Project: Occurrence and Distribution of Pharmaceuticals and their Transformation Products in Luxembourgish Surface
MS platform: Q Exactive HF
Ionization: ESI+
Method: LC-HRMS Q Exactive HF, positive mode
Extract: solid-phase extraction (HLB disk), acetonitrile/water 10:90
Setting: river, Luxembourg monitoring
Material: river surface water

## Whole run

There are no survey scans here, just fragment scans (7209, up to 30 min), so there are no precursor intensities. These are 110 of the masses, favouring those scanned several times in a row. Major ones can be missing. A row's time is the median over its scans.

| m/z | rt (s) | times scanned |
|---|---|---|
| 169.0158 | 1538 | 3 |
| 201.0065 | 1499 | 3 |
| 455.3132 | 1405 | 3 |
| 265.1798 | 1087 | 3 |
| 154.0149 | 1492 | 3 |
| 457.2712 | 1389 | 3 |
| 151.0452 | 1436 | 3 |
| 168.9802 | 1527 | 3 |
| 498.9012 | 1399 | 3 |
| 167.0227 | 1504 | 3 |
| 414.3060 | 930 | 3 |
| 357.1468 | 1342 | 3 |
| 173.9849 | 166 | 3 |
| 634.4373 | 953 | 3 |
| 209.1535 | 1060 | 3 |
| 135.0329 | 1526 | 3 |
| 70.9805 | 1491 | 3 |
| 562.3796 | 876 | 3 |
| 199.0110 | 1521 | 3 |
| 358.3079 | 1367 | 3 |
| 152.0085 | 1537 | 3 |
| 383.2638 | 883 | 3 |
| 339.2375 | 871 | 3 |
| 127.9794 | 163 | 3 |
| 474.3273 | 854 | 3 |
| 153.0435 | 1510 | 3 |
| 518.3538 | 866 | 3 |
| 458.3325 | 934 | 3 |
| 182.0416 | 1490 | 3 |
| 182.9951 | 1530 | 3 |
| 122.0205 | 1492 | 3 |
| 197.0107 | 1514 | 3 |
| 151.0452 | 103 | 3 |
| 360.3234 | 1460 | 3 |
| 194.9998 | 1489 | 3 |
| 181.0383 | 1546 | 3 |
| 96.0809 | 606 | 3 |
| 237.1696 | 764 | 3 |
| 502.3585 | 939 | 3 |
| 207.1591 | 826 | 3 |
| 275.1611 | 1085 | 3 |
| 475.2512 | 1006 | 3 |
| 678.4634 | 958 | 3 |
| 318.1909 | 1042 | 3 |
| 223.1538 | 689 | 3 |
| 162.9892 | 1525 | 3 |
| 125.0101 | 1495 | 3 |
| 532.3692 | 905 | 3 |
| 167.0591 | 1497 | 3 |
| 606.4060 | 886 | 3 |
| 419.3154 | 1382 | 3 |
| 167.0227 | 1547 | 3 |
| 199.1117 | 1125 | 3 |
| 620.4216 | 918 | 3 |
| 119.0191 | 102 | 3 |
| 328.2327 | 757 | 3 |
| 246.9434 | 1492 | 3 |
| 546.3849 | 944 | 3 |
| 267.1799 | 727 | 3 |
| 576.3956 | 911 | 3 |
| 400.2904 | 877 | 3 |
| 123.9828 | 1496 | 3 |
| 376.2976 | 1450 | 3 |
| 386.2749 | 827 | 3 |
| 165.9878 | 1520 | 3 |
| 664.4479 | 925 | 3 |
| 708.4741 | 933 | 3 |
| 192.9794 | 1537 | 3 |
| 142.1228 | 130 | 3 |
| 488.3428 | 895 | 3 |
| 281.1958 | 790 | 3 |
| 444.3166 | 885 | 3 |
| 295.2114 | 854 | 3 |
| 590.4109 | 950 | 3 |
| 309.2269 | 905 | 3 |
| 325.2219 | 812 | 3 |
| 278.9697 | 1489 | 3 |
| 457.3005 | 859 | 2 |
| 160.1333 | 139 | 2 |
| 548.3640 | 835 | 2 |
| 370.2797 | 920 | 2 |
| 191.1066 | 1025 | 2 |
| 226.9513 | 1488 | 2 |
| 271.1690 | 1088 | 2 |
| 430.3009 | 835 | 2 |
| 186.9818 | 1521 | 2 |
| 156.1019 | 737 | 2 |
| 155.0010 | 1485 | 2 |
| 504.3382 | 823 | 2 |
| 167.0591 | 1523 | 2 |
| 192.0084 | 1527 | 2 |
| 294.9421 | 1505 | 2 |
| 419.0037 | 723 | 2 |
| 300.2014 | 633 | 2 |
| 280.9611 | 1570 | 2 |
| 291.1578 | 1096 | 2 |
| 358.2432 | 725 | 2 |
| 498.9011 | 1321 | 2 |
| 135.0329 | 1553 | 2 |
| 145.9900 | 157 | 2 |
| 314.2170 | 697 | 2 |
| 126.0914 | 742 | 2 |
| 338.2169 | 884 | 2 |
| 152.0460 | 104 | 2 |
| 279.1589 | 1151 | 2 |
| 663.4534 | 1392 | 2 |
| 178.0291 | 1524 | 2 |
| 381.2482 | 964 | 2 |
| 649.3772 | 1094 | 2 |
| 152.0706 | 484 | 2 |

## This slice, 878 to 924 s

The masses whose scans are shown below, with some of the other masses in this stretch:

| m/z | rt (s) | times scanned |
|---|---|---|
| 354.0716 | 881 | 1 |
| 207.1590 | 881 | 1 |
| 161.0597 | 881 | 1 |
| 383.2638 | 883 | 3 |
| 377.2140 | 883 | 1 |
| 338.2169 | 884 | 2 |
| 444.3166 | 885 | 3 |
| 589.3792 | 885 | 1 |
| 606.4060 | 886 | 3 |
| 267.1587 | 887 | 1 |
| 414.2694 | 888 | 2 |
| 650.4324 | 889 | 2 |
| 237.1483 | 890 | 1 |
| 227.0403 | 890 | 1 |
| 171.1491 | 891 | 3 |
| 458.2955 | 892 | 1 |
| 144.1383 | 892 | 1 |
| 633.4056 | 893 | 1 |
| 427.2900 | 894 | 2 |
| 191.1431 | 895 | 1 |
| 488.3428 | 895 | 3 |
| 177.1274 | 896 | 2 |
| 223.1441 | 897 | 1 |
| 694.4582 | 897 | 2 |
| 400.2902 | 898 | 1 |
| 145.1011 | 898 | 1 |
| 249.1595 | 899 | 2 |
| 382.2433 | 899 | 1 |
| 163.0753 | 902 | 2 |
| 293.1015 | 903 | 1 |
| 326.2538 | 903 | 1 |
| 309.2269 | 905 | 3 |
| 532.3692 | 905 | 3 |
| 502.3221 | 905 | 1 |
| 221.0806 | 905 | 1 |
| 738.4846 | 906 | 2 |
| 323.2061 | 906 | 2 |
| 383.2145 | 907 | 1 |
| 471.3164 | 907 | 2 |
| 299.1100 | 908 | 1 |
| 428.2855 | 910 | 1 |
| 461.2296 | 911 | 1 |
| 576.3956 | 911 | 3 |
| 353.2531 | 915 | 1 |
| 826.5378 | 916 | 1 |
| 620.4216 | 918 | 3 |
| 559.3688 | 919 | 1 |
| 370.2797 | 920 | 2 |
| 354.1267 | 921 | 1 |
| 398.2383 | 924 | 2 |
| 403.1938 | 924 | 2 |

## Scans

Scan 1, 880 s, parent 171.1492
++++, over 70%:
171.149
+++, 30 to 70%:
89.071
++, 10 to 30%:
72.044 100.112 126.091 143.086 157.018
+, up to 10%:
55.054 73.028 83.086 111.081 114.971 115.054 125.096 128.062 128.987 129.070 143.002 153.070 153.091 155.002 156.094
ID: C9H19N2O+; most likely C9H18N2O as [M+H]+. No structure assigned. Estimated probability 0.98.
Fragment ions:
171.149 precursor
126.091 C7H12NO+ (loss of C2H7N)
100.112 C6H14N+ (loss of C3H5NO)
89.071 C3H9N2O+ (loss of C6H10)
83.086 C6H11+ (loss of C3H8N2O)
72.044 C3H6NO+ (loss of C6H13N)
Possible structures for C9H18N2O [M+H]+ (probability):
3-Cyclohexyl-1,1-dimethylurea, CN(C)C(=O)NC1CCCCC1: 0.05
1-Cyclohexyl-3-ethylurea, CCNC(=O)NC1CCCCC1: 0.05
not listed: 0.90

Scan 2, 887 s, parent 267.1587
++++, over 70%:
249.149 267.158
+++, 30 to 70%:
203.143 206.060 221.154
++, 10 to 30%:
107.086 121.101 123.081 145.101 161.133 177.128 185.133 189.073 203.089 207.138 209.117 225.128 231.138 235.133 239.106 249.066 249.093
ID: Composition C15H23O4+; not identified further. Estimated probability 1.00.
Fragment ions:
267.158 precursor
249.149 C15H21O3+ (loss of H2O)
235.133 C14H19O3+ (loss of CH4O)
231.138 C15H19O2+ (loss of 2 H2O)
221.154 C14H21O2+ (loss of CH2O2)
209.117 C12H17O3+ (loss of C3H6O)
207.138 C13H19O2+ (loss of C2H4O2)
203.143 C14H19O+ (loss of CH2O2 + H2O)
185.133 C14H17+
177.128 C12H17O+ (loss of C3H6O3)
161.133 C12H17+ (loss of C3H6O4)
145.101 C11H13+ (loss of C4H10O4)
123.081 C8H11O+ (loss of C7H12O3)
121.101 C9H13+ (loss of C6H10O4)
107.086 C8H11+ (loss of C7H12O4)

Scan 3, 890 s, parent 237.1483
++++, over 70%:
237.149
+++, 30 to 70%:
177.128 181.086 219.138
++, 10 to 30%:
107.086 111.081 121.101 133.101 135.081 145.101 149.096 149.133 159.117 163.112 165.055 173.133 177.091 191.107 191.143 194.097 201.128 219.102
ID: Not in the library, but it fragments like Terrecyclic Acid (C=C1C(=O)CC2C3CCC(C(=O)O)C12CC3(C)C) offset by -12.0000 = -C. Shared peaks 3, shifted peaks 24. So [M+H]+ of C14H20O3. The scaffold is a hypothesis.
Fragment ions:
237.149 precursor
219.138 C14H19O2+ (loss of H2O)
201.128 C14H17O+ (loss of 2 H2O)
191.143 C13H19O+ (loss of CH2O2)
181.086 C10H13O3+ (loss of C4H8)
177.128 C12H17O+ (loss of C2H4O2)
177.091 C11H13O2+ (loss of C3H8O)
173.133 C13H17+ (loss of CH2O2 + H2O)
163.112 C11H15O+ (loss of C3H6O2)
159.117 C12H15+ (loss of C2H6O3)
149.133 C11H17+ (loss of C3H4O3)
149.096 C10H13O+ (loss of C4H8O2)
145.101 C11H13+ (loss of C3H8O3)
135.081 C9H11O+ (loss of C5H10O2)
133.101 C10H13+ (loss of C4H8O3)
121.101 C9H13+ (loss of C5H8O3)
111.081 C7H11O+ (loss of C7H10O2)
107.086 C8H11+ (loss of C6H10O3)

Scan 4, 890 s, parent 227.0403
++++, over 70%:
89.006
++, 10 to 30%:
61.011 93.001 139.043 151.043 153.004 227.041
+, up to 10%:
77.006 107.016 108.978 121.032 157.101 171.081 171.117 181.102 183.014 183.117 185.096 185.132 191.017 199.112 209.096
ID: Tentative composition C7H15O4S2+. Estimated probability 0.60.
Fragment ions:
227.041 precursor
183.014 C5H11O3S2+ (loss of C2H4O)
153.004 C4H9O2S2+ (loss of C3H6O2)
151.043 C5H11O3S+ (loss of C2H4OS)
139.043 C4H11O3S+ (loss of C3H4OS)
121.032 C4H9O2S+ (loss of C3H6O2S)
107.016 C3H7O2S+ (loss of C4H8O2S)
93.001 C2H5O2S+ (loss of C5H10O2S)
89.006 C3H5OS+ (loss of C4H10O3S)
77.006 C2H5OS+ (loss of C5H10O3S)
61.011 C2H5S+ (loss of C5H10O4S)

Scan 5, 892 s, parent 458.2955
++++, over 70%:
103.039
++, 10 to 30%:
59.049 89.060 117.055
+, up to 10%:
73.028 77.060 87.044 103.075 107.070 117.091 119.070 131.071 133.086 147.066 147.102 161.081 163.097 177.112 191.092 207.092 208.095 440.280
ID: C20H44NO10+; most likely C20H40O10 as [M+NH4]+. No structure assigned. Estimated probability 0.93. Class: Carboxylic acids and derivatives.
Fragment ions:
163.097 C7H15O4+
147.066 C6H11O4+
133.086 C6H13O3+
131.071 C6H11O3+
117.091 C6H13O2+
117.055 C5H9O3+
103.075 C5H11O2+
103.039 C4H7O3+
89.060 C4H9O2+
87.044 C4H7O2+
59.049 C3H7O+
Possible structures for C20H40O10 [M+NH4]+ (probability):
CCOC(=O)CCOCCOCCOCCOCCOCCOCCOCCOC: 0.24
COC(=O)COCCOCCOCCOCCOCCOCCOCCOC(C)C: 0.14
not listed: 0.62

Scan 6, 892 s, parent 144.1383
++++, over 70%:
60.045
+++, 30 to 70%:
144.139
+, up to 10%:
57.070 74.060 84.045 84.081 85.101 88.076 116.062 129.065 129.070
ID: C8H18NO+; most likely C8H17NO as [M+H]+. No structure assigned. Estimated probability 0.98. Class: Carboxylic acids and derivatives.
Fragment ions:
144.139 precursor
85.101 C6H13+ (loss of C2H5NO)
60.045 C2H6NO+ (loss of C6H12)
Possible structures for C8H17NO [M+H]+ (probability):
N-hexylacetamide, CCCCCCNC(C)=O: 0.10
not listed: 0.90

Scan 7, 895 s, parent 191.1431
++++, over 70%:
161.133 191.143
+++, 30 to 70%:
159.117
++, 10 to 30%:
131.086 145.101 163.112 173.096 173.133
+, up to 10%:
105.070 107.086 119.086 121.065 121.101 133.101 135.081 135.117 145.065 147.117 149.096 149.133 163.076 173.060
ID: Composition C13H19O+; not identified further. Estimated probability 1.00.
Fragment ions:
191.143 precursor
173.133 C13H17+ (loss of H2O)
163.112 C11H15O+ (loss of C2H4)
161.133 C12H17+ (loss of CH2O)
159.117 C12H15+ (loss of CH4O)
149.133 C11H17+ (loss of C2H2O)
149.096 C10H13O+ (loss of C3H6)
147.117 C11H15+ (loss of C2H4O)
145.101 C11H13+ (loss of C2H6O)
135.117 C10H15+ (loss of C3H4O)
135.081 C9H11O+ (loss of C4H8)
133.101 C10H13+ (loss of C3H6O)
131.086 C10H11+ (loss of C3H8O)
121.101 C9H13+ (loss of C4H6O)
121.065 C8H9O+ (loss of C5H10)
119.086 C9H11+ (loss of C4H8O)
107.086 C8H11+ (loss of C5H8O)
105.070 C8H9+ (loss of C5H10O)

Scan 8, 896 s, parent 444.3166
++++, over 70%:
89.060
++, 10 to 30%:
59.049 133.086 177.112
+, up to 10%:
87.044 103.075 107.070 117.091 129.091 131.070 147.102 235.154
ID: C20H46NO9+; most likely C20H42O9 as [M+NH4]+. No structure assigned. Estimated probability 0.99. Class: Organooxygen compounds.
Fragment ions:
177.112 C8H17O4+
133.086 C6H13O3+
89.060 C4H9O2+
87.044 C4H7O2+
59.049 C3H7O+
Possible structures for C20H42O9 [M+NH4]+ (probability):
CC(O)COC(C)COC(C)COC(C)COCCOCCOCCOCCO (in silico): 0.12
CC(CO)OCC(C)OCC(C)OCC(C)OCCOCCOCCOCCO (in silico): 0.09
not listed: 0.79

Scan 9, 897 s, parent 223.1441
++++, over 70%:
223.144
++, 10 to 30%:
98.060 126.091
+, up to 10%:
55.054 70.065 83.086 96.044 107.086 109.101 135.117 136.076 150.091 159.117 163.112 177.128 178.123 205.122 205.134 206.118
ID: Composition C12H19N2O2+; not identified further. Estimated probability 0.98.
Fragment ions:
223.144 precursor
206.118 C12H16NO2+ (loss of NH3)
205.134 C12H17N2O+ (loss of H2O)
178.123 C11H16NO+ (loss of CH3NO)
163.112 C11H15O+ (loss of CH4N2O)
150.091 C9H12NO+ (loss of C3H7NO)
136.076 C8H10NO+ (loss of C4H9NO)
126.091 C7H12NO+ (loss of C5H7NO)
98.060 C5H8NO+ (loss of C7H11NO)
96.044 C5H6NO+ (loss of C7H13NO)
83.086 C6H11+ (loss of C6H8N2O2)
55.054 C4H7+ (loss of C8H12N2O2)

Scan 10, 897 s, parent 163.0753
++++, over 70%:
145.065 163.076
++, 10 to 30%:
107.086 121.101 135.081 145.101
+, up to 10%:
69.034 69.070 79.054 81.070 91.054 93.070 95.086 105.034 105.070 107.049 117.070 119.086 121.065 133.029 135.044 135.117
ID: Composition C10H11O2+; not identified further. Estimated probability 1.00.
Fragment ions:
163.076 precursor
145.065 C10H9O+ (loss of H2O)
135.081 C9H11O+ (loss of CO)
135.044 C8H7O2+ (loss of C2H4)
133.029 C8H5O2+ (loss of C2H6)
121.065 C8H9O+ (loss of C2H2O)
119.086 C9H11+ (loss of CO2)
117.070 C9H9+ (loss of CH2O2)
107.086 C8H11+ (loss of C2O2)
105.070 C8H9+ (loss of C2H2O2)
93.070 C7H9+ (loss of C3H2O2)
79.054 C6H7+ (loss of C4H4O2)

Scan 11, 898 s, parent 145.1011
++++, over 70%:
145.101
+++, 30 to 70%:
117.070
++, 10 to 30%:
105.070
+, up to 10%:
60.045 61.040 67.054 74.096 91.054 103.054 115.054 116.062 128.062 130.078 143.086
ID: Composition C11H13+; not identified further. Estimated probability 1.00.
Fragment ions:
145.101 precursor
130.078 C10H10+•
117.070 C9H9+ (loss of C2H4)
115.054 C9H7+ (loss of C2H6)
105.070 C8H9+ (loss of C3H4)
91.054 C7H7+ (loss of C4H6)

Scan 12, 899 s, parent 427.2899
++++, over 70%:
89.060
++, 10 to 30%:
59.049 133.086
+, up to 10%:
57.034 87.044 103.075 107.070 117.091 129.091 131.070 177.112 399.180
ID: C20H43O9+; most likely C20H42O9 as [M+H]+. No structure assigned. Estimated probability 0.98. Class: Organooxygen compounds.
Fragment ions:
177.112 C8H17O4+
133.086 C6H13O3+
89.060 C4H9O2+
87.044 C4H7O2+
59.049 C3H7O+

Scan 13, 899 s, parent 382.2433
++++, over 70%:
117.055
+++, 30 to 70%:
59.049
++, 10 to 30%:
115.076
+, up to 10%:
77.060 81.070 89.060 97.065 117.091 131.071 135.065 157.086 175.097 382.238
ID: C17H36NO8+; most likely C17H32O8 as [M+NH4]+. No structure assigned. Estimated probability 0.93.
Fragment ions:
117.055 C5H9O3+
115.076 C6H11O2+
59.049 C3H7O+

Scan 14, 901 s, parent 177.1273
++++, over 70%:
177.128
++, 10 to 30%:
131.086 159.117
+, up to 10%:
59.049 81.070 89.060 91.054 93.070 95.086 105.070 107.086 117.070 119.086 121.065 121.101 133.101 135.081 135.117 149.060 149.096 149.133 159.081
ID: Composition C12H17O+; not identified further. Estimated probability 1.00.
Fragment ions:
177.128 precursor
159.117 C12H15+ (loss of H2O)
149.133 C11H17+ (loss of CO)
149.096 C10H13O+ (loss of C2H4)
135.117 C10H15+ (loss of C2H2O)
135.081 C9H11O+ (loss of C3H6)
133.101 C10H13+ (loss of C2H4O)
131.086 C10H11+ (loss of C2H6O)
121.101 C9H13+ (loss of C3H4O)
121.065 C8H9O+ (loss of C4H8)
119.086 C9H11+ (loss of C3H6O)
117.070 C9H9+ (loss of C3H8O)
107.086 C8H11+ (loss of C4H6O)
105.070 C8H9+ (loss of C4H8O)
95.086 C7H11+ (loss of C5H6O)
93.070 C7H9+ (loss of C5H8O)
91.054 C7H7+ (loss of C5H10O)
81.070 C6H9+ (loss of C6H8O)
59.049 C3H7O+ (loss of C9H10)

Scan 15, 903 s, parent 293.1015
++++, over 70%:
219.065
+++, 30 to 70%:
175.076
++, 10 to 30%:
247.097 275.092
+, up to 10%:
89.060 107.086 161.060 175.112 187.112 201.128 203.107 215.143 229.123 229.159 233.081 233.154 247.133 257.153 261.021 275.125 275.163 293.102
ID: Composition C15H17O6+; not identified further. Estimated probability 1.00.
Fragment ions:
293.102 precursor
275.092 C15H15O5+ (loss of H2O)
247.097 C14H15O4+ (loss of CH2O2)
233.081 C13H13O4+ (loss of C2H4O2)
219.065 C12H11O4+ (loss of C3H6O2)
175.076 C11H11O2+ (loss of C4H6O4)

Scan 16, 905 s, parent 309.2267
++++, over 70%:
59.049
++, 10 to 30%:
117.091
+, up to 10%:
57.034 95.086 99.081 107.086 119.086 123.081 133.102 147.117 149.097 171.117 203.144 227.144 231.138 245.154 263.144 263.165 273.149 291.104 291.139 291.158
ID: C15H33O6+; most likely C15H32O6 as [M+H]+. No structure assigned. Estimated probability 0.93. Class: Organooxygen compounds.
Fragment ions:
117.091 C6H13O2+ (loss of C9H20O4)
59.049 C3H7O+
57.034 C3H5O+

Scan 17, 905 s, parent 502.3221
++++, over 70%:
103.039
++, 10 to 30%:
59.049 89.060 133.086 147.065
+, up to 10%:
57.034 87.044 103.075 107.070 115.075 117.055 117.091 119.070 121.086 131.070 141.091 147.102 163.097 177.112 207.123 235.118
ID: C22H48NO11+; most likely C22H44O11 as [M+NH4]+. No structure assigned. Estimated probability 0.99.
Fragment ions:
207.123 C9H19O5+
147.065 C6H11O4+
141.091 C8H13O2+
133.086 C6H13O3+
131.070 C6H11O3+
121.086 C5H13O3+
103.075 C5H11O2+
103.039 C4H7O3+
89.060 C4H9O2+
87.044 C4H7O2+
59.049 C3H7O+
Possible structures for C22H44O11 [M+NH4]+ (probability):
CC(C)(C)OC(=O)COCCOCCOCCOCCOCCOCCOCCOCCO: 0.34
COCCOCCOCCOCCOCCOCCOCCOCCOCC(=O)OC(C)C (in silico): 0.06
not listed: 0.60

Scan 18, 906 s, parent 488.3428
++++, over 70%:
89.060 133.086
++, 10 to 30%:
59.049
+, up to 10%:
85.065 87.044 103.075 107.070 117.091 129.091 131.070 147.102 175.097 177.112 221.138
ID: C22H50NO10+; most likely C22H46O10 as [M+NH4]+. No structure assigned. Estimated probability 0.96. Class: Organooxygen compounds.
Fragment ions:
177.112 C8H17O4+
133.086 C6H13O3+
89.060 C4H9O2+
87.044 C4H7O2+
59.049 C3H7O+
Possible structures for C22H46O10 [M+NH4]+ (probability):
CCCOCCOCCOCCOCCOCCOCCOCCOCCOCCOC: 0.28
COCCOCCOCCOCCOCCOCCOCCOCCOCCOC(C)C: 0.11
not listed: 0.61

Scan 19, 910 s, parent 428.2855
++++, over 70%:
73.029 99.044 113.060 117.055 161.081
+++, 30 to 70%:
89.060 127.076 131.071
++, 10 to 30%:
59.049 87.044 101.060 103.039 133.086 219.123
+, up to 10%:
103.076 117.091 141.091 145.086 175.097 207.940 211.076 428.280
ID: C19H42NO9+; most likely C19H38O9 as [M+NH4]+. No structure assigned. Estimated probability 0.98.
Fragment ions:
219.123 C10H19O5+
175.097 C8H15O4+
161.081 C7H13O4+
145.086 C7H13O3+
141.091 C8H13O2+
133.086 C6H13O3+
131.071 C6H11O3+
127.076 C7H11O2+
117.091 C6H13O2+
117.055 C5H9O3+
113.060 C6H9O2+
103.076 C5H11O2+
103.039 C4H7O3+
101.060 C5H9O2+
99.044 C5H7O2+
89.060 C4H9O2+
87.044 C4H7O2+
73.029 C3H5O2+
59.049 C3H7O+
Possible structures for C19H38O9 [M+NH4]+ (probability):
CC(C)(C)OC(=O)CCOCCOCCOCCOCCOCCOCCO: 0.22
not listed: 0.78

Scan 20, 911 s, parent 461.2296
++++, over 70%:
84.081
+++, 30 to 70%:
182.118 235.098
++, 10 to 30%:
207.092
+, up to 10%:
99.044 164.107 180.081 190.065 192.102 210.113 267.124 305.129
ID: Composition C25H29N6O3+; not identified further. Estimated probability 0.96. Class: Benzene and substituted derivatives.
Fragment ions:
235.098 C14H11N4+
210.113 C11H16NO3+
207.092 C14H11N2+
182.118 C10H16NO2+
164.107 C10H14NO+
99.044 C5H7O2+
84.081 C5H10N+

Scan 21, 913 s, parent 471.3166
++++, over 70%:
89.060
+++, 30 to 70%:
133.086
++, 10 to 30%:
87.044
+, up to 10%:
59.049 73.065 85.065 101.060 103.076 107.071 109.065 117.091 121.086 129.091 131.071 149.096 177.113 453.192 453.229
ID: Composition C22H47O10+; not identified further. Estimated probability 0.95. Class: Organooxygen compounds.
Fragment ions:
133.086 C6H13O3+
89.060 C4H9O2+
87.044 C4H7O2+
59.049 C3H7O+

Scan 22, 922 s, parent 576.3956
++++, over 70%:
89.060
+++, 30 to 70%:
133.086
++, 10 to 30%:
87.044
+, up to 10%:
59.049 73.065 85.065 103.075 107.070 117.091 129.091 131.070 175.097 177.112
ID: C26H58NO12+; most likely C26H54O12 as [M+NH4]+. No structure assigned. Estimated probability 0.96. Class: Organooxygen compounds.
Fragment ions:
177.112 C8H17O4+
133.086 C6H13O3+
131.070 C6H11O3+
89.060 C4H9O2+
87.044 C4H7O2+
59.049 C3H7O+
Possible structures for C26H54O12 [M+NH4]+ (probability):
COCCOCCOCCOCCOCCOCCOCCOCCOCCOCCOCCOC(C)C: 0.21
CCCOCCOCCOCCOCCOCCOCCOCCOCCOCCOCCOCCOC: 0.09
CCCOCCOCCOCCOCC(COCCOCCOCCOC)OCCOCCOCCOC: 0.04
not listed: 0.66

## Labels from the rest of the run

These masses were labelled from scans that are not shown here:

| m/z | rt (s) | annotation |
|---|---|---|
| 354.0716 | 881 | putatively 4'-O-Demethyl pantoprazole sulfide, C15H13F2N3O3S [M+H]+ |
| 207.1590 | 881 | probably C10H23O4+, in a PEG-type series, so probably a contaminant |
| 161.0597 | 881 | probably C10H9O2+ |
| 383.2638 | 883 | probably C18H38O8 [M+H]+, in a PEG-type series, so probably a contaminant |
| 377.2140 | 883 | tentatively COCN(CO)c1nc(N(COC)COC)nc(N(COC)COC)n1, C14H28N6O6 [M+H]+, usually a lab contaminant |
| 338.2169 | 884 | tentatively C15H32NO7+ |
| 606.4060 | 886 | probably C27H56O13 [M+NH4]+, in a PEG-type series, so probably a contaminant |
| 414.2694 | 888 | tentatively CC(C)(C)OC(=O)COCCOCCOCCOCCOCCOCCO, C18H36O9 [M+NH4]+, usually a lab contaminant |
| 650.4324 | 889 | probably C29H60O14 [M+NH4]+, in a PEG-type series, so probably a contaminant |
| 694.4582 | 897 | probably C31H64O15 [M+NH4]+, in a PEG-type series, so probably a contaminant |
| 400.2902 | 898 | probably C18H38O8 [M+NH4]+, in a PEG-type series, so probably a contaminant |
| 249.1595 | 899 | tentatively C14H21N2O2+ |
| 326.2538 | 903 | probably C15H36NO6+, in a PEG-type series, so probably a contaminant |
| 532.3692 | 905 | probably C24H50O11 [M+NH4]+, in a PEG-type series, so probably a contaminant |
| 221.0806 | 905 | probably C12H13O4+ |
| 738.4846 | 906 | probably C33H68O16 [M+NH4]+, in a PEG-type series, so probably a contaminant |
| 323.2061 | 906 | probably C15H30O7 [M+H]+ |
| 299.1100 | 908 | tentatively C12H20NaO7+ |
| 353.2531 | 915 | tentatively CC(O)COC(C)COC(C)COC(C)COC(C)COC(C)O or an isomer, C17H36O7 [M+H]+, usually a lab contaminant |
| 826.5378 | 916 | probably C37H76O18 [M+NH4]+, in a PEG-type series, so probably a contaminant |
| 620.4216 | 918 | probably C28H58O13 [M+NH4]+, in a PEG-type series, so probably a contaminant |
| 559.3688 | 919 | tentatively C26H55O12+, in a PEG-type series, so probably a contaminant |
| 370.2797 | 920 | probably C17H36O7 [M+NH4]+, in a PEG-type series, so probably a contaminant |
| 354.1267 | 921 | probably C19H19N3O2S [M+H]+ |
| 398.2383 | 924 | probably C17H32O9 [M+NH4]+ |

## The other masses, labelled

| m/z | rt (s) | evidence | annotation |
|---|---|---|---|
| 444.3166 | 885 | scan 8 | probably C20H42O9 [M+NH4]+, in a PEG-type series, so probably a contaminant |
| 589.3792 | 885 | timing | probably [M+H]+ of the molecule that gives 606.4060 (C27H56O13), in a PEG-type series, so probably a contaminant |
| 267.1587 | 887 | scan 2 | C15H23O4+ |
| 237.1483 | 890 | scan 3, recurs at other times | probably C14H20O3 [M+H]+ (perhaps background, or a peak's tail) |
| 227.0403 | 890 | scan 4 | tentatively C7H15O4S2+ |
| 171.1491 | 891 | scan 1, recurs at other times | probably C9H18N2O [M+H]+ (perhaps background, or a peak's tail) |
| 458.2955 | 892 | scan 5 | probably C20H40O10 [M+NH4]+, in a PEG-type series, so probably a contaminant |
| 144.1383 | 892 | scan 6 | probably C8H17NO [M+H]+ |
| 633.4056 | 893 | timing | probably [M+H]+ of the molecule that gives 650.4324 (C29H60O14), in a PEG-type series, so probably a contaminant |
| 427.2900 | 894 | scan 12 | probably C20H42O9 [M+H]+, in a PEG-type series, so probably a contaminant |
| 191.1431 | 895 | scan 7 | C13H19O+ |
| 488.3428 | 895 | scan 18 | probably C22H46O10 [M+NH4]+, in a PEG-type series, so probably a contaminant |
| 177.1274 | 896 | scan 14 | C12H17O+ |
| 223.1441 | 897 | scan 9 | C12H19N2O2+ |
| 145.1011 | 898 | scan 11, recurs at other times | C11H13+ (perhaps background, or a peak's tail) |
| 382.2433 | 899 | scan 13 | probably C17H32O8 [M+NH4]+ |
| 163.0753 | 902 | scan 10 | C10H11O2+ |
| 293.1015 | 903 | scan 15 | C15H17O6+ |
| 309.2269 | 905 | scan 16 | probably C15H32O6 [M+H]+, in a PEG-type series, so probably a contaminant |
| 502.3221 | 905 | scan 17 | probably C22H44O11 [M+NH4]+, in a PEG-type series, so probably a contaminant |
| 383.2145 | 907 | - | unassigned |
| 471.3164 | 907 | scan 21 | C22H47O10+, in a PEG-type series, so probably a contaminant |
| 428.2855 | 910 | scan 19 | probably C19H38O9 [M+NH4]+ |
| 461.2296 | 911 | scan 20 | C25H29N6O3+ |
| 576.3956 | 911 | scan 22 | probably C26H54O12 [M+NH4]+, in a PEG-type series, so probably a contaminant |
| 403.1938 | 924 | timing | probably [M+Na]+ of the molecule that gives 398.2383 (C17H32O9) |

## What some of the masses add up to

- At 886 s, 2 masses probably come from one molecule, C27H56O13, in a PEG-type series, so probably a contaminant: 606.4060 [M+NH4]+ and 589.3792 [M+H]+.
- At 889 s, 2 masses probably come from one molecule, C29H60O14, in a PEG-type series, so probably a contaminant: 650.4324 [M+NH4]+ and 633.4056 [M+H]+.
- At 924 s, 2 masses probably come from one molecule, C17H32O9: 398.2383 [M+NH4]+ and 403.1938 [M+Na]+.